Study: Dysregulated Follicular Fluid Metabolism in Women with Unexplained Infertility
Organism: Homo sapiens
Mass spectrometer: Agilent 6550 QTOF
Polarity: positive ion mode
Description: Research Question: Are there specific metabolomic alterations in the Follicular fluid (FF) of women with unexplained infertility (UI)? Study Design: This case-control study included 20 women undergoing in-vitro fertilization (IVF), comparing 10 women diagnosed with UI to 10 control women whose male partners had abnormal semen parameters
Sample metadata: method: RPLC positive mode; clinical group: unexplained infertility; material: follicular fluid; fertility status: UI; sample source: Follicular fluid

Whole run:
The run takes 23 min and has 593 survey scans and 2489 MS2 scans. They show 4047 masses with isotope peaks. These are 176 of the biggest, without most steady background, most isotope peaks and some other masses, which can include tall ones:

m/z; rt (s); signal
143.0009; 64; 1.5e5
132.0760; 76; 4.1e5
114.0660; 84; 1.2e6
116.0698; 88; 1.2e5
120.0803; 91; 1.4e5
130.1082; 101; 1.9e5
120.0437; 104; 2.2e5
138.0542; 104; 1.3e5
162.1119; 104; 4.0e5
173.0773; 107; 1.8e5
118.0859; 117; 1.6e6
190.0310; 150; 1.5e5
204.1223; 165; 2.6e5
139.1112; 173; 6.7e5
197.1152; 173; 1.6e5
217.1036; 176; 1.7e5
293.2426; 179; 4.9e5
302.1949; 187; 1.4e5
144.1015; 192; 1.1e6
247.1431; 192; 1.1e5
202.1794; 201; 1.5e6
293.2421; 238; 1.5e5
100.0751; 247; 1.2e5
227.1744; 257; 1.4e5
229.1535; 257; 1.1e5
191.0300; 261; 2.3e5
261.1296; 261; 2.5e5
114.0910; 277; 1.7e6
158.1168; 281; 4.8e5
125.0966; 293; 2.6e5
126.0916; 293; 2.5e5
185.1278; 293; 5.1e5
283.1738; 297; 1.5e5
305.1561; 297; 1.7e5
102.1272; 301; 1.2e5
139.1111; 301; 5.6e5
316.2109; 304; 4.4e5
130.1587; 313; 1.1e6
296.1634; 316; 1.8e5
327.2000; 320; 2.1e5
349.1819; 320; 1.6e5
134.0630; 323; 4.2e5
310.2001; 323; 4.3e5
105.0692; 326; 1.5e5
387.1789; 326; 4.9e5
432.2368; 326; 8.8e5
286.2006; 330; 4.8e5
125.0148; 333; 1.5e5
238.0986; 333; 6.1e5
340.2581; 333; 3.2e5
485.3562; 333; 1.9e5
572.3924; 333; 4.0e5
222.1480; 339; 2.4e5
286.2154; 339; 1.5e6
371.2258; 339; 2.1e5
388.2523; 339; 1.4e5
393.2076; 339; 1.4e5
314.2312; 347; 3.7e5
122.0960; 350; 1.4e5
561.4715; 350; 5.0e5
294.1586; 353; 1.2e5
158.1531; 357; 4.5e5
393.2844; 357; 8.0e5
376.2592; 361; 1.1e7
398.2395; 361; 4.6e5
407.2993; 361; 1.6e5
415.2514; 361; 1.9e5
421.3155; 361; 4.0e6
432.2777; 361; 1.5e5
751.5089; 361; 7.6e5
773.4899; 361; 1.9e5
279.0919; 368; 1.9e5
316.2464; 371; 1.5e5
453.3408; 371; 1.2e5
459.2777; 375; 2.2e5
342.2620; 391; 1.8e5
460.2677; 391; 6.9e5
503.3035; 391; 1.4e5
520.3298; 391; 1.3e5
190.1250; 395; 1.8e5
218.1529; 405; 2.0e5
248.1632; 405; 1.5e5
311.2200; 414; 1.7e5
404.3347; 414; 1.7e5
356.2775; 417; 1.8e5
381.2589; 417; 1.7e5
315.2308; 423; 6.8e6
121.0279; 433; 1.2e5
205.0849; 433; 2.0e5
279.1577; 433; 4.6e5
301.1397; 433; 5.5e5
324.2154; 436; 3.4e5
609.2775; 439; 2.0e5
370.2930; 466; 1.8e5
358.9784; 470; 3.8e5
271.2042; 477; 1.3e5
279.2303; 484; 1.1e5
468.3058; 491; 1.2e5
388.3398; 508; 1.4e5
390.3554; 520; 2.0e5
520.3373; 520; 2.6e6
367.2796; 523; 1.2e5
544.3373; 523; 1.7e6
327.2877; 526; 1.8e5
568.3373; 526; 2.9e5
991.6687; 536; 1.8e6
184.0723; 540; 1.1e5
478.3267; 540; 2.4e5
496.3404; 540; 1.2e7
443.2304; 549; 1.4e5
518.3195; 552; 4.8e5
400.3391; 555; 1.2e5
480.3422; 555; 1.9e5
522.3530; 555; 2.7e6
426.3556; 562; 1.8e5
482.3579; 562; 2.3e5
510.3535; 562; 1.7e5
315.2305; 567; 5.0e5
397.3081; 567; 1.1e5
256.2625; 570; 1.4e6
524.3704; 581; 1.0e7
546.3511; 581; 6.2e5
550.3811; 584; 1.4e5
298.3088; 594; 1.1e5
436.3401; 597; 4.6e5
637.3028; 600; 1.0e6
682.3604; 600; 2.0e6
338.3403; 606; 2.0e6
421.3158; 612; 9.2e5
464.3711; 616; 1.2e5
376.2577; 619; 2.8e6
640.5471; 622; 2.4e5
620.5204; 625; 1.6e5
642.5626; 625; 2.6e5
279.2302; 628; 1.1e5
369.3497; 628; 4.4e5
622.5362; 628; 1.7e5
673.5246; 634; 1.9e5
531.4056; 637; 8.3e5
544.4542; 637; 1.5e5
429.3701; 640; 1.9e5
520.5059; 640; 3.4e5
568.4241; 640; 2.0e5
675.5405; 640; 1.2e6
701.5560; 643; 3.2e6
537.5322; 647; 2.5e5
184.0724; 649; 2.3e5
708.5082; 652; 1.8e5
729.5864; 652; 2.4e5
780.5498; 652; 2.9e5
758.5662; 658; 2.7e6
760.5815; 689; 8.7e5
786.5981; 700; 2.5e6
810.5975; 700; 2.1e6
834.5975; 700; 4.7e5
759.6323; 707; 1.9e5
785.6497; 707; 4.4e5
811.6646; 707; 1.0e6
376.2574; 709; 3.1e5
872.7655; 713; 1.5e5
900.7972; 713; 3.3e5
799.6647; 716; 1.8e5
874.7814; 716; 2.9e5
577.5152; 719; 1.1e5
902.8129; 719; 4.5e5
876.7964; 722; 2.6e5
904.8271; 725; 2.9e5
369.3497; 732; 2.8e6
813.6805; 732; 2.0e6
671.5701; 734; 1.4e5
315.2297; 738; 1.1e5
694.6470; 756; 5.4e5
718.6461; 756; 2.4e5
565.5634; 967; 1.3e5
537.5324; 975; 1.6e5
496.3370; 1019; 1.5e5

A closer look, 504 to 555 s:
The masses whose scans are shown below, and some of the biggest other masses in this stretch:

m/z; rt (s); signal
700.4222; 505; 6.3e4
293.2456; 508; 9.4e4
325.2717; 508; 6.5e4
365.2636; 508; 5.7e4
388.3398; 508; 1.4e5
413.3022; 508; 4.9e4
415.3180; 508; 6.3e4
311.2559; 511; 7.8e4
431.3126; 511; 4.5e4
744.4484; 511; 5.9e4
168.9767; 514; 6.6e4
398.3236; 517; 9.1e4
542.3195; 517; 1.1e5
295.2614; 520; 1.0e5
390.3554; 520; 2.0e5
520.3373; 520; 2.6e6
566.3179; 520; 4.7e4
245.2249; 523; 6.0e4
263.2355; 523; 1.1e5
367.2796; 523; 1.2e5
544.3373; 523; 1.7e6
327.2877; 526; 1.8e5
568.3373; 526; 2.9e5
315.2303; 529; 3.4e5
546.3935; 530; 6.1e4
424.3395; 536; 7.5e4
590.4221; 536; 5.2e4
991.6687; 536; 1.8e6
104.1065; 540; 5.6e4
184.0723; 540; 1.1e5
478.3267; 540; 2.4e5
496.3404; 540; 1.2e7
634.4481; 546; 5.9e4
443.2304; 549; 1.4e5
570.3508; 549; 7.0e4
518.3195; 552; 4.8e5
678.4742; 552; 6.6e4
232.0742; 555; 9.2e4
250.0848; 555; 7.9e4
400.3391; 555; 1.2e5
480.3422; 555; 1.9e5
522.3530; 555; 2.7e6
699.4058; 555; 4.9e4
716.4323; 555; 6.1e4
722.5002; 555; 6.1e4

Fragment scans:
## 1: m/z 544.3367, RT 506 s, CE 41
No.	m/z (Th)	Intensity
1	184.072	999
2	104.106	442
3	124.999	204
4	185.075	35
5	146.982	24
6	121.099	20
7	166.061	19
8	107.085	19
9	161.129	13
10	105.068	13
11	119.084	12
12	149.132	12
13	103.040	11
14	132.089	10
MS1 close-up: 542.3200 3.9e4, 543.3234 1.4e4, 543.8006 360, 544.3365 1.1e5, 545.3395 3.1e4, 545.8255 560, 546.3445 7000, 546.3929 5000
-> Fragments: 184.072 C5H15NO4P+, 124.999 C2H6O4P+, 104.106 C5H14NO+. Likely the lipid LPC 20:4 (C28H50NO7P, [M+H]+). Estimated probability 0.89.

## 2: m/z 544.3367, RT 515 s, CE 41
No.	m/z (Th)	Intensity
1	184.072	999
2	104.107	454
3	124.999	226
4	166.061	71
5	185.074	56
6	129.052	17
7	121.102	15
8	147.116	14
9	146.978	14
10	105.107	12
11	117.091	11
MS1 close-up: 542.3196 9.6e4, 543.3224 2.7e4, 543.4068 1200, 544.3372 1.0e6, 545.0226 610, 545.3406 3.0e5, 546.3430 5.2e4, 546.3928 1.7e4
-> Assigned product ions: 184.072 C5H15NO4P+, 124.999 C2H6O4P+, 104.107 C5H14NO+. Fragments are those of a lysophosphatidylcholine. Mass fits LPC 20:4, C28H50NO7P, as [M+H]+.

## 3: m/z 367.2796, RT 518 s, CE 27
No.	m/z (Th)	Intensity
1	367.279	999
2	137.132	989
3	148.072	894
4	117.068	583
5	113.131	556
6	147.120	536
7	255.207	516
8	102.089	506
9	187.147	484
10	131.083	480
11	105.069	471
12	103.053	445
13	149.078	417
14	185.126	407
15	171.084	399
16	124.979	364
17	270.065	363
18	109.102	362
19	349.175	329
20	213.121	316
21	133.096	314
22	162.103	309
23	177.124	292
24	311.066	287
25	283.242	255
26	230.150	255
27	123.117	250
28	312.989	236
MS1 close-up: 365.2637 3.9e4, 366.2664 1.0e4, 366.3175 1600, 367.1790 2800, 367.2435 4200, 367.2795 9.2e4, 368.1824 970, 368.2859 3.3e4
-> By mass alone: 137.132 C10H17+, 133.096 C5H13N2O2+, 105.069 C8H9+, 103.053 C8H7+.

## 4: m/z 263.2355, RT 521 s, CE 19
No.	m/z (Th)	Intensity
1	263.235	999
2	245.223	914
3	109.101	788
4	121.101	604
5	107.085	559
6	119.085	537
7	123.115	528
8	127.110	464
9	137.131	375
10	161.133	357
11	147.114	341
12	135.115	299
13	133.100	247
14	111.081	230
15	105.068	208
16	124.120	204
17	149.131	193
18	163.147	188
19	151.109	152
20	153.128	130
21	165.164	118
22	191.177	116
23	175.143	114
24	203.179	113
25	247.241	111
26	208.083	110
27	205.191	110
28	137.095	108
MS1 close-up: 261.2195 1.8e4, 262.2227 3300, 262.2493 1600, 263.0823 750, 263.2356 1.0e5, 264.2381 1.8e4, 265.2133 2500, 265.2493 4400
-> C18H31O+; most likely C18H32O2 as [M+H-H2O]+. No structure assigned. This scan alone may not settle the call. Estimated probability 0.79.

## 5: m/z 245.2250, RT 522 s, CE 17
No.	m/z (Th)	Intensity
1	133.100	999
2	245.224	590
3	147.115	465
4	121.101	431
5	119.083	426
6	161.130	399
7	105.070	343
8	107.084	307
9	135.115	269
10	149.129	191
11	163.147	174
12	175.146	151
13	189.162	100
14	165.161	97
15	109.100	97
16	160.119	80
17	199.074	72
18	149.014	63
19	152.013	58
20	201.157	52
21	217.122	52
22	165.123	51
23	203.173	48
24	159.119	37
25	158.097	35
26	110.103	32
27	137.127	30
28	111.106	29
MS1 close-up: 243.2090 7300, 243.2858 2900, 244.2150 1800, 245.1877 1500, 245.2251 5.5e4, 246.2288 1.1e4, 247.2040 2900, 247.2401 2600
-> Appears at about the same time as scan 4, and together they fit one molecule, C18H32O2, as [M+H-H2O]+ there and [M+H-2H2O]+ here. The ion is then C18H29+.
Structure candidates for C18H30O [M+H-H2O]+, most likely first: octadeca-7,9,12,15-tetraen-6-ol, CCC=CCC=CCC=CC=CC(O)CCCCC: 0.11 | octadeca-6,10,12,15-tetraen-9-ol, CCC=CCC=CC=CC(O)CC=CCCCCC: 0.06 | octadeca-4,6,9,12-tetraen-3-ol, CCCCCC=CCC=CCC=CC=CC(O)CC: 0.04 | not listed: 0.79

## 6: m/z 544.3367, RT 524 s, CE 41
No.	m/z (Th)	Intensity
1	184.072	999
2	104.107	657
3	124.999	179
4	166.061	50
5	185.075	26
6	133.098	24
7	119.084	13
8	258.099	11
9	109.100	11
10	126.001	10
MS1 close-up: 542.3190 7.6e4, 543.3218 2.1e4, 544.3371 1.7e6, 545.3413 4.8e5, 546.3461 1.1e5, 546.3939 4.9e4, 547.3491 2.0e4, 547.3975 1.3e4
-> Fragment formulas: 184.072 C5H15NO4P+, 104.107 C5H14NO+. Fragments are those of a lysophosphatidylcholine. Mass fits LPC 20:4, C28H50NO7P, as [M+H]+.

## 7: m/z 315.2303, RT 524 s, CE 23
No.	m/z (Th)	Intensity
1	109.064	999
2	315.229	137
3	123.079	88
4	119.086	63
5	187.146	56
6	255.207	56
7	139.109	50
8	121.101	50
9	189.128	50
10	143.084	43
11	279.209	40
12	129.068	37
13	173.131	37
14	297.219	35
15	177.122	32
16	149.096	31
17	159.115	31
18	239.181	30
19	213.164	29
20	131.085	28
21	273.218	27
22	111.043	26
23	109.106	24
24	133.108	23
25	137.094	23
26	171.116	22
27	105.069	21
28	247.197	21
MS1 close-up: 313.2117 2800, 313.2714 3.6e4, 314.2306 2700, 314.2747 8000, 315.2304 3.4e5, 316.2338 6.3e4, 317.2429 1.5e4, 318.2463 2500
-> Fragment formulas: 123.079 C8H11O+, 121.101 C9H13+, 119.086 C9H11+, 109.064 C7H9O+. Ion formula C21H31O2+; adduct and structure open. Estimated probability 1.00. Likely class: Steroids and steroid derivatives.

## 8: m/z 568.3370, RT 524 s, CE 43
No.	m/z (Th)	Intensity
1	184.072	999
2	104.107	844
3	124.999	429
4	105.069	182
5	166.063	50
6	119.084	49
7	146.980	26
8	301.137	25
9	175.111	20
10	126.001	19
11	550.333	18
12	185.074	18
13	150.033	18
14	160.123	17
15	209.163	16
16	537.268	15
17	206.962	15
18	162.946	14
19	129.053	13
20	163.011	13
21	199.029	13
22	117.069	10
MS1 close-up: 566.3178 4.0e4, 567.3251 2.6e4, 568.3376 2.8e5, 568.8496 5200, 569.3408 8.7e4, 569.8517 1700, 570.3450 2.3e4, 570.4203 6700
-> Fragments: 184.072 C5H15NO4P+, 124.999 C2H6O4P+, 119.084 C9H11+, 105.069 C8H9+, 104.107 C5H14NO+. C30H51NO7P+; most likely C30H50NO7P as [M+H]+. No structure assigned. Estimated probability 0.83. Likely class: Glycerophospholipids.

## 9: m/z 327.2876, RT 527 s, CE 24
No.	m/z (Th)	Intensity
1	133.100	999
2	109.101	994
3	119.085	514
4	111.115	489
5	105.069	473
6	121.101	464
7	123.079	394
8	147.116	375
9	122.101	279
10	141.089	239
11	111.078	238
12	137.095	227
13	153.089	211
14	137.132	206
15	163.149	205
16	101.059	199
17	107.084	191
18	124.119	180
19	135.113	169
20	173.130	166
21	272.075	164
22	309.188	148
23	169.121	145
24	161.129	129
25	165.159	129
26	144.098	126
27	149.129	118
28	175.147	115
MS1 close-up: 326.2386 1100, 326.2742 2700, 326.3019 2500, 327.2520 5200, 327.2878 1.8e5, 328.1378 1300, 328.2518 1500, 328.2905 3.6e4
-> Peaks explained: 133.100 C10H13+, 109.101 C8H13+. Best ion formula, uncertain: C20H39O3+. Estimated probability 0.63.

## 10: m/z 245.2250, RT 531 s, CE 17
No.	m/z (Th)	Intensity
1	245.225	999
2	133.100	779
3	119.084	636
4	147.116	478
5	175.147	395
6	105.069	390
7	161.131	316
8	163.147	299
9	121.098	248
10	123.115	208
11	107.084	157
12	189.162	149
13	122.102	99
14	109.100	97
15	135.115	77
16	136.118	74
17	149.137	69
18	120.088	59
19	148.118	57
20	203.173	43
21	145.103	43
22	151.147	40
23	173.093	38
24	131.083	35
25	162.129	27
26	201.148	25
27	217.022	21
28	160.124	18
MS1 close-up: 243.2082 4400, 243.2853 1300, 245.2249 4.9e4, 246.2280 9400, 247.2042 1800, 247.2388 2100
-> Elutes with scan 4, and together they fit one molecule, C18H32O2, as [M+H-H2O]+ there and [M+H-2H2O]+ here. So this ion is probably C18H29+.

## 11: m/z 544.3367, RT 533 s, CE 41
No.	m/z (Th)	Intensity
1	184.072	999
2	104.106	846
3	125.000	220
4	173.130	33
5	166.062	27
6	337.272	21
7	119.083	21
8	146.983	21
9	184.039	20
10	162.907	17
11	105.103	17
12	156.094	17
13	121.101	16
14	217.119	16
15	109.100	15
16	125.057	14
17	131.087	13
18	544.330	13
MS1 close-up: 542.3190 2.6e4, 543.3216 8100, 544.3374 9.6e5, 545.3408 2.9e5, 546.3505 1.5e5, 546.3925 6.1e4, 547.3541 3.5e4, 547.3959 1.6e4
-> Assigned ions: 184.072 C5H15NO4P+, 125.000 C2H6O4P+, 104.106 C5H14NO+. Likely the lipid LPC 20:4 (C28H50NO7P, [M+H]+). Estimated probability 0.90.

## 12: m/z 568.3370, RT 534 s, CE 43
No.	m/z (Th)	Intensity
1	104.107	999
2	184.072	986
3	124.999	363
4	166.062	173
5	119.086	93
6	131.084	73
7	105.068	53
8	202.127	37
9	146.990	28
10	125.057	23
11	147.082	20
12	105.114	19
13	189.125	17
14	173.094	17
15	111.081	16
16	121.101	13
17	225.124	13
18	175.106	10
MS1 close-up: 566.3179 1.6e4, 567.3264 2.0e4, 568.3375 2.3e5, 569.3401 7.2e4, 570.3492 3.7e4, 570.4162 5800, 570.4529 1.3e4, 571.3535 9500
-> Fragments: 184.072 C5H15NO4P+, 166.062 C5H13NO3P+, 131.084 C10H11+, 124.999 C2H6O4P+, 119.086 C9H11+, 104.107 C5H14NO+. LPC 22:6, C30H50NO7P, [M+H]+; lysophosphatidylcholine by its class-specific fragments.

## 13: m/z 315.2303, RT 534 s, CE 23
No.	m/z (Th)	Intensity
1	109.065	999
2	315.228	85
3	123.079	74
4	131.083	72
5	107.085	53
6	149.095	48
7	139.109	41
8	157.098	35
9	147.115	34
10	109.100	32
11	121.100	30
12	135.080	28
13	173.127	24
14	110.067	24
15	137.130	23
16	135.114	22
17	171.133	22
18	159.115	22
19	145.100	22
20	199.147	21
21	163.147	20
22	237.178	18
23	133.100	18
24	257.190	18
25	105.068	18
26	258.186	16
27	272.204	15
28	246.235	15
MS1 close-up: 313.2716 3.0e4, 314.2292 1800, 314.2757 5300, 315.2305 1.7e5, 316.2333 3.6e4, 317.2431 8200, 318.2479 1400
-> Fragment formulas: 149.095 C10H13O+, 109.065 C7H9O+, 107.085 C8H11+. Tentatively progesterone, CC(=O)C1CCC2C3CCC4=CC(=O)CCC4(C)C3CCC12C (C21H30O2, [M+H]+). Estimated probability 0.57.
Structure candidates for C21H30O2 [M+H]+, most likely first: progesterone, CC(=O)C1CCC2C3CCC4=CC(=O)CCC4(C)C3CCC12C: 0.57 | C=C1CCC(O)CC1=CC=C1CCCC2(C)C(C(C)=O)CCC12: 0.08 | CC(=O)C1CCC2C1CCC1(C)C2CCC2=CC(=O)CCC21C: 0.07 | CC(C)C12CCC3C(CCC4=CC(=O)CCC43C)C1CCC2=O: 0.04 | not listed: 0.24

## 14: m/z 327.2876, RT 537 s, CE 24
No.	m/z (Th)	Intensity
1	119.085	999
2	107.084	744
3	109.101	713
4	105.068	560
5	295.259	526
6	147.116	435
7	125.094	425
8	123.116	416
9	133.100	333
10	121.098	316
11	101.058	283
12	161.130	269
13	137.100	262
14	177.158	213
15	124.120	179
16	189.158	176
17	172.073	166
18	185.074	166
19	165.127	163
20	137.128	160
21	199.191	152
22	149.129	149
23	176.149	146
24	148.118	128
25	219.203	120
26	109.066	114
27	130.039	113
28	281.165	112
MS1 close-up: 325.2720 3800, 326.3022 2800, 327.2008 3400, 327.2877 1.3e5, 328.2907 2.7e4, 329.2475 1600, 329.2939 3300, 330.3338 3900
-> Assigned ions: 147.116 C11H15+, 125.094 C8H13O+, 119.085 C9H11+, 109.101 C8H13+, 107.084 C8H11+, 105.068 C8H9+. Best ion formula, uncertain: C20H39O3+. Estimated probability 0.78.

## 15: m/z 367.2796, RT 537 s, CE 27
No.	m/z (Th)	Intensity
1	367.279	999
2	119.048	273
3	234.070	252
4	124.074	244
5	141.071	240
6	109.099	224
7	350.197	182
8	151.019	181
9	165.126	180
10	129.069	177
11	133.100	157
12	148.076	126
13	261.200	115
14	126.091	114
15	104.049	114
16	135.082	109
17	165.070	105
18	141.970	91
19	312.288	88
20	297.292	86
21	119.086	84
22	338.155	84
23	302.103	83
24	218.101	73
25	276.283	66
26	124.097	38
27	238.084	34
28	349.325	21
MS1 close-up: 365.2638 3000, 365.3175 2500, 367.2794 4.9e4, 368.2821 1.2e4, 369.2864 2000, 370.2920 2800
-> By mass alone: 165.070 C13H9+, 133.100 C10H13+, 129.069 C10H9+, 126.091 C7H12NO+, 104.049 C7H6N+.

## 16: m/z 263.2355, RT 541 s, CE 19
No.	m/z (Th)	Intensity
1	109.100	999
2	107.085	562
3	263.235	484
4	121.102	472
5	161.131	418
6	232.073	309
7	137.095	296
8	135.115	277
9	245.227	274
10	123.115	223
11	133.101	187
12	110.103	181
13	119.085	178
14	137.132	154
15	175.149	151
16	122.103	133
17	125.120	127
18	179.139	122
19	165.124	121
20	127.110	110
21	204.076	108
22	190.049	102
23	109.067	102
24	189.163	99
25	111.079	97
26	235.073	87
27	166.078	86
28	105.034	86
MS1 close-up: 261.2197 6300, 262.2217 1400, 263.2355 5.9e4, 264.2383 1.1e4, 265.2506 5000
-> A weak lead: FA 18:2, C18H32O2, [M+H-H2O]+. This scan alone may not settle the call. Estimated probability 0.68.

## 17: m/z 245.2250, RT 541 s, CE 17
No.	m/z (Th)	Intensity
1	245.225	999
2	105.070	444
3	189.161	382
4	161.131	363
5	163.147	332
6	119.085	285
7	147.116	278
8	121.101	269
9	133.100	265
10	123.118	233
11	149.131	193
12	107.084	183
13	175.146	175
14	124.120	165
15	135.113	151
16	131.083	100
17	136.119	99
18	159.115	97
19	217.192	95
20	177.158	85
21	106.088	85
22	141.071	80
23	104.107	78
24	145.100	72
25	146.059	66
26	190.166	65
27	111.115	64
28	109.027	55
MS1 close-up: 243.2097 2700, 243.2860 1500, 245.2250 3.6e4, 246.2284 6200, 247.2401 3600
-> Comes out with scan 16, and together they fit one molecule, C18H32O2, as [M+H-H2O]+ there and [M+H-2H2O]+ here. So this ion is probably C18H29+.

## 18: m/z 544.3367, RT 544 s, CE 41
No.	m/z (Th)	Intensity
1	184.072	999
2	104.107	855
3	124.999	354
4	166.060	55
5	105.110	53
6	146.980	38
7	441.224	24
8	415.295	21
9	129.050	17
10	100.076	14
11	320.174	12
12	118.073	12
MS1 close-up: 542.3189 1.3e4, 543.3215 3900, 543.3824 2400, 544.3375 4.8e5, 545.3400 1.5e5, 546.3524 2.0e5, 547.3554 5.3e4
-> Peaks explained: 184.072 C5H15NO4P+, 124.999 C2H6O4P+, 104.107 C5H14NO+. Likely the lipid LPC 20:4 (C28H50NO7P, [M+H]+). Estimated probability 0.78.

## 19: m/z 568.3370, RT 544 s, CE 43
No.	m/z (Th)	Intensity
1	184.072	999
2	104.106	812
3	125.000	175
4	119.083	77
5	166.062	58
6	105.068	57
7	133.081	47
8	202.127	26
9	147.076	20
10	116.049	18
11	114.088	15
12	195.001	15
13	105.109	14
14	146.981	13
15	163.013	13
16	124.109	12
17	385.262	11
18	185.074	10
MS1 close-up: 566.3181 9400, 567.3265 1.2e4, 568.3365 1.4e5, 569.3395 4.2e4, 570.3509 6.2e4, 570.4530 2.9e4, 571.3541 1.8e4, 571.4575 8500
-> Peaks explained: 184.072 C5H15NO4P+, 166.062 C5H13NO3P+, 125.000 C2H6O4P+, 104.106 C5H14NO+. C30H51NO7P+; most likely C30H50NO7P as [M+H]+. No structure assigned. Estimated probability 0.84. Likely class: Glycerophospholipids.

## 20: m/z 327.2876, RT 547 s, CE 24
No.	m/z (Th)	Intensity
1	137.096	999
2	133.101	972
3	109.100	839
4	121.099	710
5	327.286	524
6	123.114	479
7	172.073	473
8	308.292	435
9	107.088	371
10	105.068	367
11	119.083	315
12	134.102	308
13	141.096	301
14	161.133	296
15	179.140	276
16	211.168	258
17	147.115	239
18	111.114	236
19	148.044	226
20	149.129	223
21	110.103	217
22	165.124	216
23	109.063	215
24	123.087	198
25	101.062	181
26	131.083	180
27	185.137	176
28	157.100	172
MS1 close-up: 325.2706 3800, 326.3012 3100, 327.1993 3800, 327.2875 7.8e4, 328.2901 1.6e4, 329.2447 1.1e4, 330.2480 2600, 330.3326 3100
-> Best ion formula, uncertain: C20H39O3+. This scan alone may not settle the call. Much of the strong signal is not assigned to this ion.

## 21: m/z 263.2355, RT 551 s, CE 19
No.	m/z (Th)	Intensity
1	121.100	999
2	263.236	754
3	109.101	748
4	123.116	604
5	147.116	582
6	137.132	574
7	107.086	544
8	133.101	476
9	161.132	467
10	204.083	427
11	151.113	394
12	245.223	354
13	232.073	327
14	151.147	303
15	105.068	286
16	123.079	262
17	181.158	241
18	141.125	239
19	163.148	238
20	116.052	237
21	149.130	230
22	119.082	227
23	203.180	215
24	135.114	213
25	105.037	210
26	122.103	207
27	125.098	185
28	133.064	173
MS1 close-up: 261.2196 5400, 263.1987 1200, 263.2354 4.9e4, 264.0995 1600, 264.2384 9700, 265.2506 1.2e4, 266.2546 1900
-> Fragment formulas: 147.116 C11H15+, 123.116 C9H15+, 121.100 C9H13+, 109.101 C8H13+. A weak lead: FA 18:2, C18H32O2, [M+H-H2O]+. Estimated probability 0.68.

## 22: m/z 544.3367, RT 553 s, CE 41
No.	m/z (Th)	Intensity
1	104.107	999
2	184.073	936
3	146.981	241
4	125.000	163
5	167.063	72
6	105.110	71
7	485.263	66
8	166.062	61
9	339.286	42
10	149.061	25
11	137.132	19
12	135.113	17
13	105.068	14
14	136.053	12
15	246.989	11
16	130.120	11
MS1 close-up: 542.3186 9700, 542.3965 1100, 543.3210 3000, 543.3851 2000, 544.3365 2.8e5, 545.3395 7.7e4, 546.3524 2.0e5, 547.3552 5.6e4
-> Ion formula C26H52NNaO7P+; adduct and structure open. Estimated probability 0.96. Likely class: Glycerophospholipids. This ion alone may not settle the call.

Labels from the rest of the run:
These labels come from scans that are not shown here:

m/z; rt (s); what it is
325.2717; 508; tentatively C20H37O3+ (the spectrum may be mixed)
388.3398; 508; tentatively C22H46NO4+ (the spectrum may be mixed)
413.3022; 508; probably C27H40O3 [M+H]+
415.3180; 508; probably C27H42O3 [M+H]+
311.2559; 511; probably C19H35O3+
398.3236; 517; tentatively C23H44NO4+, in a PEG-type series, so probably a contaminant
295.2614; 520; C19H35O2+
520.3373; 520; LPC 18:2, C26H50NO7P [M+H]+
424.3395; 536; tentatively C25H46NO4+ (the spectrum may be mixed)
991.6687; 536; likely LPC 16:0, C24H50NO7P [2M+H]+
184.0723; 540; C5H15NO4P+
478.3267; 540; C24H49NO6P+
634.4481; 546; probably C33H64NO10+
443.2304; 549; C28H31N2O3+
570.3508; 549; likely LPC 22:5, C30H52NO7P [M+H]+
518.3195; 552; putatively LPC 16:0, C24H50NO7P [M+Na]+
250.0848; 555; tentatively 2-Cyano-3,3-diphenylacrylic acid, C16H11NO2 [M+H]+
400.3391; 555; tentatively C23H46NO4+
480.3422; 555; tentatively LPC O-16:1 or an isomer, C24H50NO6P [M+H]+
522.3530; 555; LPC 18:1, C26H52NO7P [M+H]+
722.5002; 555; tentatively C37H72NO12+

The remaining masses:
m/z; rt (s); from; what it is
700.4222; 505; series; likely a PEG-type polymer or detergent, one of a series 44.026 Da apart in neutral mass
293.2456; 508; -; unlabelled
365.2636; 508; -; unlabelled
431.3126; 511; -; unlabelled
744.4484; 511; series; likely a PEG-type polymer or detergent, one of a series 44.026 Da apart in neutral mass
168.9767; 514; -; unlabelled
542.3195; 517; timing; probably [M+Na]+ of the molecule that gives 520.3373 (LPC 18:2)
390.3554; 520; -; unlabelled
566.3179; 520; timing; probably [M+Na]+ of the molecule that gives 544.3373 (likely LPC 20:4)
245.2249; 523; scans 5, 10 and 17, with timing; probably [M+H-2H2O]+ of the molecule that gives 263.2355 (tentatively FA 18:2)
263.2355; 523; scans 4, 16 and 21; tentatively FA 18:2, C18H32O2 [M+H-H2O]+
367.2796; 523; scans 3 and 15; unlabelled
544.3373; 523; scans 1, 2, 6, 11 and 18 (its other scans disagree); likely LPC 20:4, C28H50NO7P [M+H]+
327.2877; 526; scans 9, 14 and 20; tentatively C20H39O3+
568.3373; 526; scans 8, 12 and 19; LPC 22:6, C30H50NO7P [M+H]+
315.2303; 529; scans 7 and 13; tentatively progesterone, C21H30O2 [M+H]+
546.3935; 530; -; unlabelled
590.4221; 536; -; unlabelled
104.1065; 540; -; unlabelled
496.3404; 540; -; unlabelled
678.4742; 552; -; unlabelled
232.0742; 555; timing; probably [M+H-H2O]+ of the molecule that gives 250.0848 (tentatively 2-Cyano-3,3-diphenylacrylic acid)
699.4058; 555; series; likely a PEG-type polymer or detergent, one of a series 44.026 Da apart in neutral mass
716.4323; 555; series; likely a PEG-type polymer or detergent, one of a series 44.026 Da apart in neutral mass

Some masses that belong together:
- At 520 s, 2 masses probably come from one molecule, LPC 18:2 (C26H50NO7P): 520.3373 [M+H]+ and 542.3195 [M+Na]+.
- At 523 s, 2 masses probably come from one molecule, likely LPC 20:4 (C28H50NO7P): 544.3373 [M+H]+ and 566.3179 [M+Na]+.
- At 523 s, 2 masses probably come from one molecule, tentatively FA 18:2 (C18H32O2): 263.2355 [M+H-H2O]+ and 245.2249 [M+H-2H2O]+.
- At 555 s, 2 masses probably come from one molecule, tentatively 2-Cyano-3,3-diphenylacrylic acid (C16H11NO2): 250.0848 [M+H]+ and 232.0742 [M+H-H2O]+.